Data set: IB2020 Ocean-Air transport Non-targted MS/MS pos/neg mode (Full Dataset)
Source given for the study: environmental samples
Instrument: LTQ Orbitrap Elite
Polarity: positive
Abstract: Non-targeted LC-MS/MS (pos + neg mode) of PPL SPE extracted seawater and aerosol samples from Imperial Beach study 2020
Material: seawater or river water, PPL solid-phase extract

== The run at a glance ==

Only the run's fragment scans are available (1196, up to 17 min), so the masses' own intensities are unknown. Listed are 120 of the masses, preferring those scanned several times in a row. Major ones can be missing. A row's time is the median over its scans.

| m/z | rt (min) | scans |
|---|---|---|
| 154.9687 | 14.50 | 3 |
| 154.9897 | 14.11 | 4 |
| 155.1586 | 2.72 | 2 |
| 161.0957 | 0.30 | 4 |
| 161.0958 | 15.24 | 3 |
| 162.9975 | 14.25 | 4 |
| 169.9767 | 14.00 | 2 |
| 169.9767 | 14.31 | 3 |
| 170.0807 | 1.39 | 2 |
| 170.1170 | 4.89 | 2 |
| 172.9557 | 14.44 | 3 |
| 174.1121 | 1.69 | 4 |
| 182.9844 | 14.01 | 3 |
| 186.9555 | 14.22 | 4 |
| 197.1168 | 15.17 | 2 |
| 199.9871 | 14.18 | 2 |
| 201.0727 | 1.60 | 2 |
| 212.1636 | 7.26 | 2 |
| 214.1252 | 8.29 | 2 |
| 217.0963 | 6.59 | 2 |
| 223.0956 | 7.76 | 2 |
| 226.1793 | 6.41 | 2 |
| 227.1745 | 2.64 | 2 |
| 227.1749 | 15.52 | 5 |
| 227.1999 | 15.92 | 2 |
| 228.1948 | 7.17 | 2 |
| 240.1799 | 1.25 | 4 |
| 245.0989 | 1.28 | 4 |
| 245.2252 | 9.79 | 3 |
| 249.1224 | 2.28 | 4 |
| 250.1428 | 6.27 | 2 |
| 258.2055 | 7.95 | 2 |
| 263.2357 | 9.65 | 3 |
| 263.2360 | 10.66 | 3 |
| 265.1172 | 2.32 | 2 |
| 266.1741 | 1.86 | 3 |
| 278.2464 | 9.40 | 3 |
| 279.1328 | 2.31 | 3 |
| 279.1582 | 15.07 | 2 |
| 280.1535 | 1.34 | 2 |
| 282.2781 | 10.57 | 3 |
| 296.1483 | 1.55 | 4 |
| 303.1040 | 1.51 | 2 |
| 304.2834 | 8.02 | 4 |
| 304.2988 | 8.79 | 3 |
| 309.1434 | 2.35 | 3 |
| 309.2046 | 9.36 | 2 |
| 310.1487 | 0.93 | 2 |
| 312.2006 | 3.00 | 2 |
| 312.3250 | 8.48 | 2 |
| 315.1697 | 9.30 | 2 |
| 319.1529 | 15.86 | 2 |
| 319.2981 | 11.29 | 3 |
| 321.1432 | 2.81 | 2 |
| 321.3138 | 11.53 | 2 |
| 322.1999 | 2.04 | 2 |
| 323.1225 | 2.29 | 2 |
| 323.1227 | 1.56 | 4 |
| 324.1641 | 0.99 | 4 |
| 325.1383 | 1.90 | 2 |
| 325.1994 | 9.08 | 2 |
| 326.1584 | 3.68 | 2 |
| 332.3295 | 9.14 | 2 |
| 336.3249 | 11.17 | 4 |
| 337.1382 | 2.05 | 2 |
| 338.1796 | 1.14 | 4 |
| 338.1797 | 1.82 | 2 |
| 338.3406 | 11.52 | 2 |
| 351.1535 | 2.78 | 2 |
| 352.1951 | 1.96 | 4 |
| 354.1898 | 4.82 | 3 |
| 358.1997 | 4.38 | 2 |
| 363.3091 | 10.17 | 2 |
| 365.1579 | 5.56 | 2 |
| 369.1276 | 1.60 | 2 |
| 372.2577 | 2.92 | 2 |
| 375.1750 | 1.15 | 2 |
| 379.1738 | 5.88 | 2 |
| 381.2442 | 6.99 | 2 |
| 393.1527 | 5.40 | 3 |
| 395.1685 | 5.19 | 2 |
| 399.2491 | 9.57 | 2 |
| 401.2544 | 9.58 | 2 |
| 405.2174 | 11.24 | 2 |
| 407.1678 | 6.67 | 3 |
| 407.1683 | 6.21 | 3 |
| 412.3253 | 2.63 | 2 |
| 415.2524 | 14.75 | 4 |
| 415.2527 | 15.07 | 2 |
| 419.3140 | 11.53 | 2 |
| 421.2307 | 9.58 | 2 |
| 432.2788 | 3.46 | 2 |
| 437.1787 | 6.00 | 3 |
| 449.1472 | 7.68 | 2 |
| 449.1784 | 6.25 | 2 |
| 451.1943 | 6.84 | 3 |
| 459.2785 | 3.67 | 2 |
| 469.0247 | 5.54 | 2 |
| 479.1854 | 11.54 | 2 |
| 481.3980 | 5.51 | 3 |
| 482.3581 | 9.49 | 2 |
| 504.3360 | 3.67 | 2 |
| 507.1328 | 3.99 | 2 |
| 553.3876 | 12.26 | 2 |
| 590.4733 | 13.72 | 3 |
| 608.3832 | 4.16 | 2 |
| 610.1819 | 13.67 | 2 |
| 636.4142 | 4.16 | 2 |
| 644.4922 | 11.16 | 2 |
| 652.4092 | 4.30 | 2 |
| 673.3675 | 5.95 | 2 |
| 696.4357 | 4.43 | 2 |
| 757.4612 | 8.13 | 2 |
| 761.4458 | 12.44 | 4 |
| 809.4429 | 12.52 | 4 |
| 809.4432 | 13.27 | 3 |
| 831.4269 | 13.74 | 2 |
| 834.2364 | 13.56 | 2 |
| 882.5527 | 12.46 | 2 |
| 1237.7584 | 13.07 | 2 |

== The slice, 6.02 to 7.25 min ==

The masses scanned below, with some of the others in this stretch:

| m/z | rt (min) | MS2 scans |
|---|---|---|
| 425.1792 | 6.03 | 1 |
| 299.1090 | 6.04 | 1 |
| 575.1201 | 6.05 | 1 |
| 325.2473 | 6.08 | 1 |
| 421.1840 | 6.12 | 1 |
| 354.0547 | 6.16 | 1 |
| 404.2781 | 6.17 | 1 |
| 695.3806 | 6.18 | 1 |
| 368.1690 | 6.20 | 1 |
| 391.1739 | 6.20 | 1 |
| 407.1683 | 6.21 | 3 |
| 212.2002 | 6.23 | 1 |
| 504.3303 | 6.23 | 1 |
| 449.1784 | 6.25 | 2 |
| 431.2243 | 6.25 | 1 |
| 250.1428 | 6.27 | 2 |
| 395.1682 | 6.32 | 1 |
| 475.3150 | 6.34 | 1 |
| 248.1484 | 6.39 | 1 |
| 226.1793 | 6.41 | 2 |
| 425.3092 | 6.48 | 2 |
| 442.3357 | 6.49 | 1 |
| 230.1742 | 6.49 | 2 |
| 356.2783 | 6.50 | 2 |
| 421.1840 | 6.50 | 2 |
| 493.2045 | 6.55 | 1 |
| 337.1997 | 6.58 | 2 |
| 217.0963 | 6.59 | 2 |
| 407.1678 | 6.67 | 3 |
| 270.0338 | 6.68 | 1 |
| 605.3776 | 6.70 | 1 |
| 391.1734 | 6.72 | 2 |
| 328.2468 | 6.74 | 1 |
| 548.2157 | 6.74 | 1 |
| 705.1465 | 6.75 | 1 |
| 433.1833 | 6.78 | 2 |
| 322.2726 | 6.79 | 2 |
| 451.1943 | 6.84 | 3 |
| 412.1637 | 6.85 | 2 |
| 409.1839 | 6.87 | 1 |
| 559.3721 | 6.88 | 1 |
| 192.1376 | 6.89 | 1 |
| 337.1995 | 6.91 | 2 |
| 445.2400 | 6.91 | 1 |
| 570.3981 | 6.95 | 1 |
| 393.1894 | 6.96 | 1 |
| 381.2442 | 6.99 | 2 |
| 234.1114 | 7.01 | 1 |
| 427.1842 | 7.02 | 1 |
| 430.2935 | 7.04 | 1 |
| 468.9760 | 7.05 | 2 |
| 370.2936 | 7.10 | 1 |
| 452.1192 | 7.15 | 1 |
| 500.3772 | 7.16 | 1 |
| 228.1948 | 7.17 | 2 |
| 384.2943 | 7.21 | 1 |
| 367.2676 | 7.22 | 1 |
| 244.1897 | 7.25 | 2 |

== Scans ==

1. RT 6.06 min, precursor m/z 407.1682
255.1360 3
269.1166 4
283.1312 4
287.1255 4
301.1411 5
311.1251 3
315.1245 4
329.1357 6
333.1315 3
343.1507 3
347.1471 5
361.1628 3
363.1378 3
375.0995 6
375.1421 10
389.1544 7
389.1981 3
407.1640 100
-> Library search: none. No confident formula. Neutral losses: CH2O2 to 361.1628, C2H4O2 to 347.1471, CH2O2 + H2O to 343.1507.

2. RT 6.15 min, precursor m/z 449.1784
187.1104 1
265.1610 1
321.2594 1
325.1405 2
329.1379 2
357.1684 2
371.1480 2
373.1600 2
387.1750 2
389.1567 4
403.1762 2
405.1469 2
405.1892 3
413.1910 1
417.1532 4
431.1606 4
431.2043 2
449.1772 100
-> Ion formula C23H29O9+; adduct and structure open.

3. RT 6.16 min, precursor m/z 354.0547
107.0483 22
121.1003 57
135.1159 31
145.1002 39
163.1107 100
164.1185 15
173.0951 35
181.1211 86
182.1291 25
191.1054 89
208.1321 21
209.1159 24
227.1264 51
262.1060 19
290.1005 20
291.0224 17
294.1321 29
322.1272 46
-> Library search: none. No confident formula. Low-mass fragments fit 145.1002 C11H13+, 135.1159 C10H15+, 121.1003 C9H13+, 107.0483 C7H7O+.

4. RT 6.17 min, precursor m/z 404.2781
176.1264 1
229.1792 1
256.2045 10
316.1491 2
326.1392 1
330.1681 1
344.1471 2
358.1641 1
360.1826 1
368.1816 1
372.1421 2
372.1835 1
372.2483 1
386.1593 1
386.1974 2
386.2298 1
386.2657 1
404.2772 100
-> Ion formula probably C24H38NO4+. Another ion of the same compound would help confirm this.
Peaks: m/z 404.2772 precursor; m/z 386.2657 C24H36NO3+ (loss of H2O); m/z 256.2045 C18H26N+ (loss of C6H12O4); m/z 176.1264 C8H18NO3+

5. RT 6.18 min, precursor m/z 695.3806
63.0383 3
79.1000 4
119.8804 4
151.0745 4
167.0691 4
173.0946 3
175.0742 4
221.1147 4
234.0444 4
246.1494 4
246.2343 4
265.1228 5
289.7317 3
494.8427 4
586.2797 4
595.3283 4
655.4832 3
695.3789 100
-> Ion formula C31H60NaO15+; adduct and structure open. Another ion of the same compound would help confirm this.

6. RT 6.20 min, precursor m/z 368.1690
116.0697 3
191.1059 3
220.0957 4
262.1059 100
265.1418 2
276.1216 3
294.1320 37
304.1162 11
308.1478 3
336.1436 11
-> Ion formula C18H26NO7+; adduct and structure open.
Peaks: m/z 304.1162 C16H18NO5+; m/z 294.1320 C15H20NO5+ (loss of C3H6O2); m/z 262.1059 C14H16NO4+ (loss of C4H10O3)

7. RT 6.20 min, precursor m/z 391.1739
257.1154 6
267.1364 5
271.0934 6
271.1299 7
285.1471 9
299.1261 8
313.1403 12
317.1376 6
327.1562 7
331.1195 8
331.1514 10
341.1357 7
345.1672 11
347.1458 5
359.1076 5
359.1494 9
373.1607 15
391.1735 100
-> C21H27O7+; most likely C21H26O7 as [M+H]+. No structure assigned.
Peaks: m/z 391.1735 precursor; m/z 373.1607 C21H25O6+ (loss of H2O); m/z 347.1458 C19H23O6+ (loss of C2H4O); m/z 345.1672 C20H25O5+ (loss of CH2O2); m/z 341.1357 C20H21O5+; m/z 331.1514 C19H23O5+ (loss of C2H4O2); m/z 327.1562 C20H23O4+ (loss of CH2O2 + H2O); m/z 313.1403 C19H21O4+ (loss of C2H6O3); m/z 299.1261 C18H19O4+ (loss of C3H8O3); m/z 285.1471 C18H21O3+ (loss of C3H6O4); m/z 271.1299 C17H19O3+ (loss of C4H8O4); m/z 267.1364 C18H19O2+ (loss of C3H8O5); m/z 257.1154 C16H17O3+ (loss of C5H10O4)

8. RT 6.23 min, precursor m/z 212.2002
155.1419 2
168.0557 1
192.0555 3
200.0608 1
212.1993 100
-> Ion formula probably C13H26NO+. Possibly formed in the source.

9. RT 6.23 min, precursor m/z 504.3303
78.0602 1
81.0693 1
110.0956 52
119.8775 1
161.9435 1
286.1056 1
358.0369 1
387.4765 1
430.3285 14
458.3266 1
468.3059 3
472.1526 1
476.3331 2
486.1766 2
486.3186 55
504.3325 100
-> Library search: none. Formula candidates: C29H46NO6+, score 0.95. If C29H46NO6+: fragment formulas: 486.3186 C29H44NO5+, 476.3331 C28H46NO5+, 468.3059 C29H42NO4+, 430.3285 C27H44NO3+, 110.0956 C7H12N+. Neutral losses: H2O to 486.3186, C2H2O3 to 430.3285.

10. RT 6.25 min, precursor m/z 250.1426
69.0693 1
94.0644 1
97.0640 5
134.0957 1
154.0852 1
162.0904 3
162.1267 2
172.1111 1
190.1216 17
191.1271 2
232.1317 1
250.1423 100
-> Ion formula C14H20NO3+; adduct and structure open.
Peaks: m/z 250.1423 precursor; m/z 232.1317 C14H18NO2+ (loss of H2O); m/z 190.1216 C12H16NO+ (loss of C2H4O2); m/z 172.1111 C12H14N+ (loss of C2H6O3); m/z 162.1267 C11H16N+ (loss of C3H4O3); m/z 162.0904 C10H12NO+ (loss of C4H8O2); m/z 134.0957 C9H12N+ (loss of C5H8O3); m/z 97.0640 C6H9O+ (loss of C8H11NO2)

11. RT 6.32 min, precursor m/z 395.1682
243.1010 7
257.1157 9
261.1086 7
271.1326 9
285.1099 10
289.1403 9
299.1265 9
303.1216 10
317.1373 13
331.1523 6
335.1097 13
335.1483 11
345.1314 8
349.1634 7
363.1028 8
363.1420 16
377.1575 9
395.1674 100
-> C20H27O8+; most likely C20H26O8 as [M+H]+. No structure assigned.
Peaks: m/z 395.1674 precursor; m/z 377.1575 C20H25O7+ (loss of H2O); m/z 363.1420 C19H23O7+ (loss of CH4O); m/z 345.1314 C19H21O6+; m/z 335.1097 C17H19O7+ (loss of C3H8O); m/z 331.1523 C19H23O5+ (loss of CH2O2 + H2O); m/z 289.1403 C17H21O4+ (loss of C3H6O4); m/z 285.1099 C17H17O4+; m/z 257.1157 C16H17O3+ (loss of C4H10O5)

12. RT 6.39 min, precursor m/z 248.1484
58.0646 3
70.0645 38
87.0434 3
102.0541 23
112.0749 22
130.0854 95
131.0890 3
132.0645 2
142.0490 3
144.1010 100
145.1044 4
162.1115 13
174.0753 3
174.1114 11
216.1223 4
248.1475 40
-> C11H22NO5+; most likely C11H21NO5 as [M+H]+. No structure assigned.
Peaks: m/z 248.1475 precursor; m/z 174.1114 C8H16NO3+ (loss of C3H6O2); m/z 162.1115 C7H16NO3+ (loss of C4H6O2); m/z 144.1010 C7H14NO2+ (loss of C4H8O3); m/z 130.0854 C6H12NO2+ (loss of C5H10O3); m/z 112.0749 C6H10NO+ (loss of C5H12O4); m/z 102.0541 C4H8NO2+ (loss of C7H14O3); m/z 70.0645 C4H8N+ (loss of C7H14O5)

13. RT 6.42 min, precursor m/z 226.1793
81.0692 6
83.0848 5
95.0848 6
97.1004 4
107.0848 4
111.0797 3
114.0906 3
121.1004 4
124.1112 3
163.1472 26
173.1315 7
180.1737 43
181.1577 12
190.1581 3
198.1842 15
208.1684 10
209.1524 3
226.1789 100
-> Ion formula C13H24NO2+; adduct and structure open.
Peaks: m/z 226.1789 precursor; m/z 209.1524 C13H21O2+ (loss of NH3); m/z 208.1684 C13H22NO+ (loss of H2O); m/z 198.1842 C12H24NO+ (loss of CO); m/z 190.1581 C13H20N+ (loss of 2 H2O); m/z 181.1577 C12H21O+ (loss of CH3NO); m/z 180.1737 C12H22N+ (loss of CH2O2); m/z 173.1315 C13H17+ (loss of 2 H2O + NH3); m/z 163.1472 C12H19+ (loss of CH5NO2); m/z 124.1112 C8H14N+ (loss of C5H10O2); m/z 121.1004 C9H13+ (loss of C4H11NO2); m/z 114.0906 C6H12NO+ (loss of C7H12O); m/z 111.0797 C7H11O+ (loss of C6H13NO); m/z 107.0848 C8H11+ (loss of C5H13NO2); m/z 97.1004 C7H13+ (loss of C6H11NO2); m/z 95.0848 C7H11+ (loss of C6H13NO2); m/z 83.0848 C6H11+ (loss of C7H13NO2); m/z 81.0692 C6H9+ (loss of C7H15NO2)

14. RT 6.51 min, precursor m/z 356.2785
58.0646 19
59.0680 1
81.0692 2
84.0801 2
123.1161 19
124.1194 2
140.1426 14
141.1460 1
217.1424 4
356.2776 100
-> C20H38NO4+; most likely C20H37NO4 as [M+H]+. No structure assigned. Likely class: Fatty Acyls.
Peaks: m/z 356.2776 precursor; m/z 217.1424 C11H21O4+ (loss of C9H17N); m/z 140.1426 C9H18N+; m/z 123.1161 C9H15+; m/z 84.0801 C5H10N+; m/z 81.0692 C6H9+; m/z 58.0646 C3H8N+
Chance of each structure for C20H37NO4 [M+H]+: 18% COC(=O)CCCCCCCCC(=O)OC1CC(C)(C)NC(C)(C)C1 (in silico); 3% CC1(C)CC(OC(=O)CCCCCCCCCC(=O)O)CC(C)(C)N1 (in silico); 79% not listed

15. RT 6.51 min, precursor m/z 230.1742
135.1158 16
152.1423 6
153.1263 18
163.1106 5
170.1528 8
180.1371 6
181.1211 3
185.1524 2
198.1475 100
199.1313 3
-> C12H24NO3+; most likely C12H23NO3 as [M+H]+. No structure assigned. Likely class: Fatty Acyls.
Peaks: m/z 198.1475 C11H20NO2+ (loss of CH4O); m/z 180.1371 C11H18NO+; m/z 170.1528 C10H20NO+ (loss of C2H4O2); m/z 163.1106 C11H15O+; m/z 153.1263 C10H17O+ (loss of C2H7NO2); m/z 152.1423 C10H18N+ (loss of C2H6O3); m/z 135.1158 C10H15+

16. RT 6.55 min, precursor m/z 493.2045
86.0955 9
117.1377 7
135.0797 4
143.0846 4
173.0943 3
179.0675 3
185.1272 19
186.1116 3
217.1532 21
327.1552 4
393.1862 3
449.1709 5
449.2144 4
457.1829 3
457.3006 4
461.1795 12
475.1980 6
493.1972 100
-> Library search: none. No confident formula. Neutral losses: 2 H2O to 457.1829, CO2 to 449.2144. Low-mass fragments fit 173.0943 C12H13O+, 143.0846 C11H11+, 135.0797 C9H11O+, 117.1377 C6H17N2+, 86.0955 C5H12N+.

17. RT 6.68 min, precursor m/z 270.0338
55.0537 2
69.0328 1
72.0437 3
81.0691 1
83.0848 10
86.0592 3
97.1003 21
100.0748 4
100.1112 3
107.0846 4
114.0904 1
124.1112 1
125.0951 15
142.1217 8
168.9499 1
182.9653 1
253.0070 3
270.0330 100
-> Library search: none. Formula candidates: C12H13ClNO2S+, score 0.89. The first would be C12H12ClNO2S as [M+H]+. If C12H13ClNO2S+: fragment formulas: 253.0070 C12H10ClO2S+, 182.9653 C8H4ClOS+, 107.0846 C8H11+, 100.0748 C5H10NO+, 86.0592 C4H8NO+, 83.0848 C6H11+, 81.0691 C6H9+, 72.0437 C3H6NO+, 69.0328 C4H5O+, 55.0537 C4H7+. Neutral losses: NH3 to 253.0070.

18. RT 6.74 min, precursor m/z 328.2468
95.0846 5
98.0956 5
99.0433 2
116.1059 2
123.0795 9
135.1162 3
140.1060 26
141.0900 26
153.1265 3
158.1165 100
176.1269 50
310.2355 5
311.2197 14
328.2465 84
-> Level 3: C18H33NO4 | [M+H]+ | CC(C)CC1NC(=O)CCCCCCCC(C)OC(=O)CC1O or isomer.
Peaks: m/z 328.2465 precursor; m/z 310.2355 C18H32NO3+ (loss of H2O); m/z 176.1269 C8H18NO3+ (loss of C10H16O); m/z 158.1165 C8H16NO2+ (loss of C10H18O2); m/z 140.1060 C8H14NO+ (loss of C10H20O3); m/z 135.1162 C10H15+ (loss of C8H19NO4); m/z 123.0795 C8H11O+; m/z 116.1059 C6H14NO+

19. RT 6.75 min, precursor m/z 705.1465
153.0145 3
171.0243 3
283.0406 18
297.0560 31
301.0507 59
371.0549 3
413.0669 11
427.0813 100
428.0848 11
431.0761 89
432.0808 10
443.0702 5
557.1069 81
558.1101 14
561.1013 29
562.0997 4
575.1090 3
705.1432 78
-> Ion formula probably C26H34NaO21+.
Peaks: m/z 705.1432 precursor; m/z 561.1013 C20H26NaO17+ (loss of C6H8O4); m/z 557.1069 C21H26NaO16+ (loss of C5H8O5); m/z 431.0761 C15H20NaO13+; m/z 427.0813 C16H20NaO12+; m/z 413.0669 C15H18NaO12+; m/z 301.0507 C10H14NaO9+; m/z 297.0560 C11H14NaO8+; m/z 283.0406 C10H12NaO8+

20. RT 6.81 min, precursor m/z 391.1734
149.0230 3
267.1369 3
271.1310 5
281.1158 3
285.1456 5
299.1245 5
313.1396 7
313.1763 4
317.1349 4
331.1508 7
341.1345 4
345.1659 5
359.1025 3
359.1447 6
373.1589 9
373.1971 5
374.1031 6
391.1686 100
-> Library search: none. No confident formula. Neutral losses: CH2O2 to 345.1659, C2H4O2 to 331.1508.

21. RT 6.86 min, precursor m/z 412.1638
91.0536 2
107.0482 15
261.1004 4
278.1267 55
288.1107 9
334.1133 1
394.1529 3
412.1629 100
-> Coelenteramide, C25H21N3O3, [M+H]+, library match (level 2). SMILES OC(Cc1ccc(O)cc1)=Nc1ncc(-c2ccc(O)cc2)nc1Cc1ccccc1 A positional isomer or stereoisomer could give the same spectrum. Class: Benzenoids / Benzene and substituted derivatives.
Peaks: m/z 412.1629 precursor; m/z 394.1529 C25H20N3O2+ (loss of H2O); m/z 288.1107 C18H14N3O+ (loss of C7H8O2); m/z 278.1267 C17H16N3O+ (loss of C8H6O2); m/z 261.1004 C17H13N2O+ (piece *c1ncc(-c2ccc(O)cc2)nc1Cc1ccccc1); m/z 107.0482 C7H7O+ hydroxybenzyl; m/z 91.0536 C7H7+ benzyl/tropylium

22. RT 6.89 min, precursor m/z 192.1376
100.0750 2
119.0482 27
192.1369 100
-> Ion formula C12H18NO+; adduct and structure open. Likely class: Benzene and substituted derivatives.
Peaks: m/z 192.1369 precursor; m/z 119.0482 C8H7O+ (loss of C4H11N); m/z 100.0750 C5H10NO+ (loss of C7H8)

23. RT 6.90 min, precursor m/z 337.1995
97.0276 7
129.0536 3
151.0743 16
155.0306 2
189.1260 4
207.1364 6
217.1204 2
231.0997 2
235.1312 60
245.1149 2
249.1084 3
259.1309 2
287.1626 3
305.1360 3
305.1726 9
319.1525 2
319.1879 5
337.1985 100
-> Ion formula C19H29O5+; adduct and structure open.
Peaks: m/z 337.1985 precursor; m/z 319.1879 C19H27O4+ (loss of H2O); m/z 305.1726 C18H25O4+ (loss of CH4O); m/z 287.1626 C18H23O3+; m/z 235.1312 C14H19O3+ (loss of C5H10O2); m/z 207.1364 C13H19O2+ (loss of C6H10O3); m/z 189.1260 C13H17O+ (loss of C6H12O4); m/z 151.0743 C9H11O2+ (loss of C10H18O3); m/z 129.0536 C6H9O3+; m/z 97.0276 C5H5O2+

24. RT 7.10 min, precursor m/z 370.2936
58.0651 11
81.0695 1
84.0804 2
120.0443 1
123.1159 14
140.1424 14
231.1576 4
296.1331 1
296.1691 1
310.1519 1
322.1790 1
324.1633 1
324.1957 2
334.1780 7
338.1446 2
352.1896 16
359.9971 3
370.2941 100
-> Ion formula probably C21H40NO4+.
Peaks: m/z 370.2941 precursor; m/z 231.1576 C12H23O4+ (loss of C9H17N); m/z 140.1424 C9H18N+; m/z 123.1159 C9H15+; m/z 120.0443 C7H6NO+; m/z 84.0804 C5H10N+; m/z 81.0695 C6H9+; m/z 58.0651 C3H8N+

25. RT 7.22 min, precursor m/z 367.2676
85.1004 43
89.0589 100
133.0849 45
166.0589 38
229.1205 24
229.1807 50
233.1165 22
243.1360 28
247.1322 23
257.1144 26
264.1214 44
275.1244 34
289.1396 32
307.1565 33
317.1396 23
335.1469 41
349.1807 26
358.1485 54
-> Ion formula C18H39O7+; adduct and structure open. This scan alone may not settle the call.

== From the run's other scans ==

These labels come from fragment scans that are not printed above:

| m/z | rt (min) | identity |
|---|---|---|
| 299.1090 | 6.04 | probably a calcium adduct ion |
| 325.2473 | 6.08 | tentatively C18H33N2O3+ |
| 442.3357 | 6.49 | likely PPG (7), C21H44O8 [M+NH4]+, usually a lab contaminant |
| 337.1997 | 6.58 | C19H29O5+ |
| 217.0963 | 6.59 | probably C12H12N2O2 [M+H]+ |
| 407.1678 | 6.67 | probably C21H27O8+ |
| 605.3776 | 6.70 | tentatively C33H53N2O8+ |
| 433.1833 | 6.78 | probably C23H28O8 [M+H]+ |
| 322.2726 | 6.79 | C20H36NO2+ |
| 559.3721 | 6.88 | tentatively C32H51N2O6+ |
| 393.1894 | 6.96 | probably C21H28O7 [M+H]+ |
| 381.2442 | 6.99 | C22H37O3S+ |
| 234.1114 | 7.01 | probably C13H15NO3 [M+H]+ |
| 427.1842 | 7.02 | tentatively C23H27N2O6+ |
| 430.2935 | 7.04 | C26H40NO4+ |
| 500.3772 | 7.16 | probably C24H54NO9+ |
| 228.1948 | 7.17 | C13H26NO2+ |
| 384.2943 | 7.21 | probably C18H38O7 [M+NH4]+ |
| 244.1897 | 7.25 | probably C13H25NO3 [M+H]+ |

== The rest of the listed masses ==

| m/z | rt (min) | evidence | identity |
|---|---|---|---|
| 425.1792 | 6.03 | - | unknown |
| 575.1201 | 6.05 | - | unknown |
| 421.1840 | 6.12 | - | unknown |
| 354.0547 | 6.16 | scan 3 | unknown |
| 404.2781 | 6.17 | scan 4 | tentatively C24H38NO4+ |
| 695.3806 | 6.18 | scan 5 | probably C31H60NaO15+ |
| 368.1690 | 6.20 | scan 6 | C18H26NO7+ |
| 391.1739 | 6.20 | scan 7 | probably C21H26O7 [M+H]+ |
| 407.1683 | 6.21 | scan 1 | unknown |
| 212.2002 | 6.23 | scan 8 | tentatively C13H26NO+ |
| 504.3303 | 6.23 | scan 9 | unknown |
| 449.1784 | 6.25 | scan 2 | probably C23H29O9+ |
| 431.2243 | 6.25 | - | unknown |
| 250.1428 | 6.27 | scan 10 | C14H20NO3+ |
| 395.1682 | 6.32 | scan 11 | probably C20H26O8 [M+H]+ |
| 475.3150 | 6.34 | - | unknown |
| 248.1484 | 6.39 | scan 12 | probably C11H21NO5 [M+H]+ |
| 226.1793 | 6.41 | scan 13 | C13H24NO2+ |
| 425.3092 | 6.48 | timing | probably [M+H]+ of the molecule that gives 442.3357 (likely PPG (7)), usually a lab contaminant |
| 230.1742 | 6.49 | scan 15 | probably C12H23NO3 [M+H]+ |
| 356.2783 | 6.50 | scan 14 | probably C20H37NO4 [M+H]+ |
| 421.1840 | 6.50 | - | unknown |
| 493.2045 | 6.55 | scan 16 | unknown |
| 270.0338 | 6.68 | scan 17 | unknown |
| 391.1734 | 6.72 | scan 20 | unknown |
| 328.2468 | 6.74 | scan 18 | tentatively CC(C)CC1NC(=O)CCCCCCCC(C)OC(=O)CC1O or an isomer, C18H33NO4 [M+H]+ |
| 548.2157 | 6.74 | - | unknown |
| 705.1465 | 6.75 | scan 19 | tentatively C26H34NaO21+ |
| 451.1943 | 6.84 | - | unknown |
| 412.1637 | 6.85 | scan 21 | putatively Coelenteramide, C25H21N3O3 [M+H]+ |
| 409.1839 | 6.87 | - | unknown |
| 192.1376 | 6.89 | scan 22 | C12H18NO+ |
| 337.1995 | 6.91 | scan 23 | C19H29O5+ |
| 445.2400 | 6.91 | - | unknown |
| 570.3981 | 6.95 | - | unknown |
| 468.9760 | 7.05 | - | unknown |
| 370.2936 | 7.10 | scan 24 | tentatively C21H40NO4+ |
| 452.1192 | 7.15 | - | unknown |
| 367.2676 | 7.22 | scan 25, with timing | probably [M+H]+ of the molecule that gives 384.2943 (C18H38O7) |

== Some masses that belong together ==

- At 6.49 min, 2 masses probably come from one molecule, likely PPG (7) (C21H44O8), usually a lab contaminant: 442.3357 [M+NH4]+ and 425.3092 [M+H]+.
- At 7.21 min, 2 masses probably come from one molecule, C18H38O7: 384.2943 [M+NH4]+ and 367.2676 [M+H]+.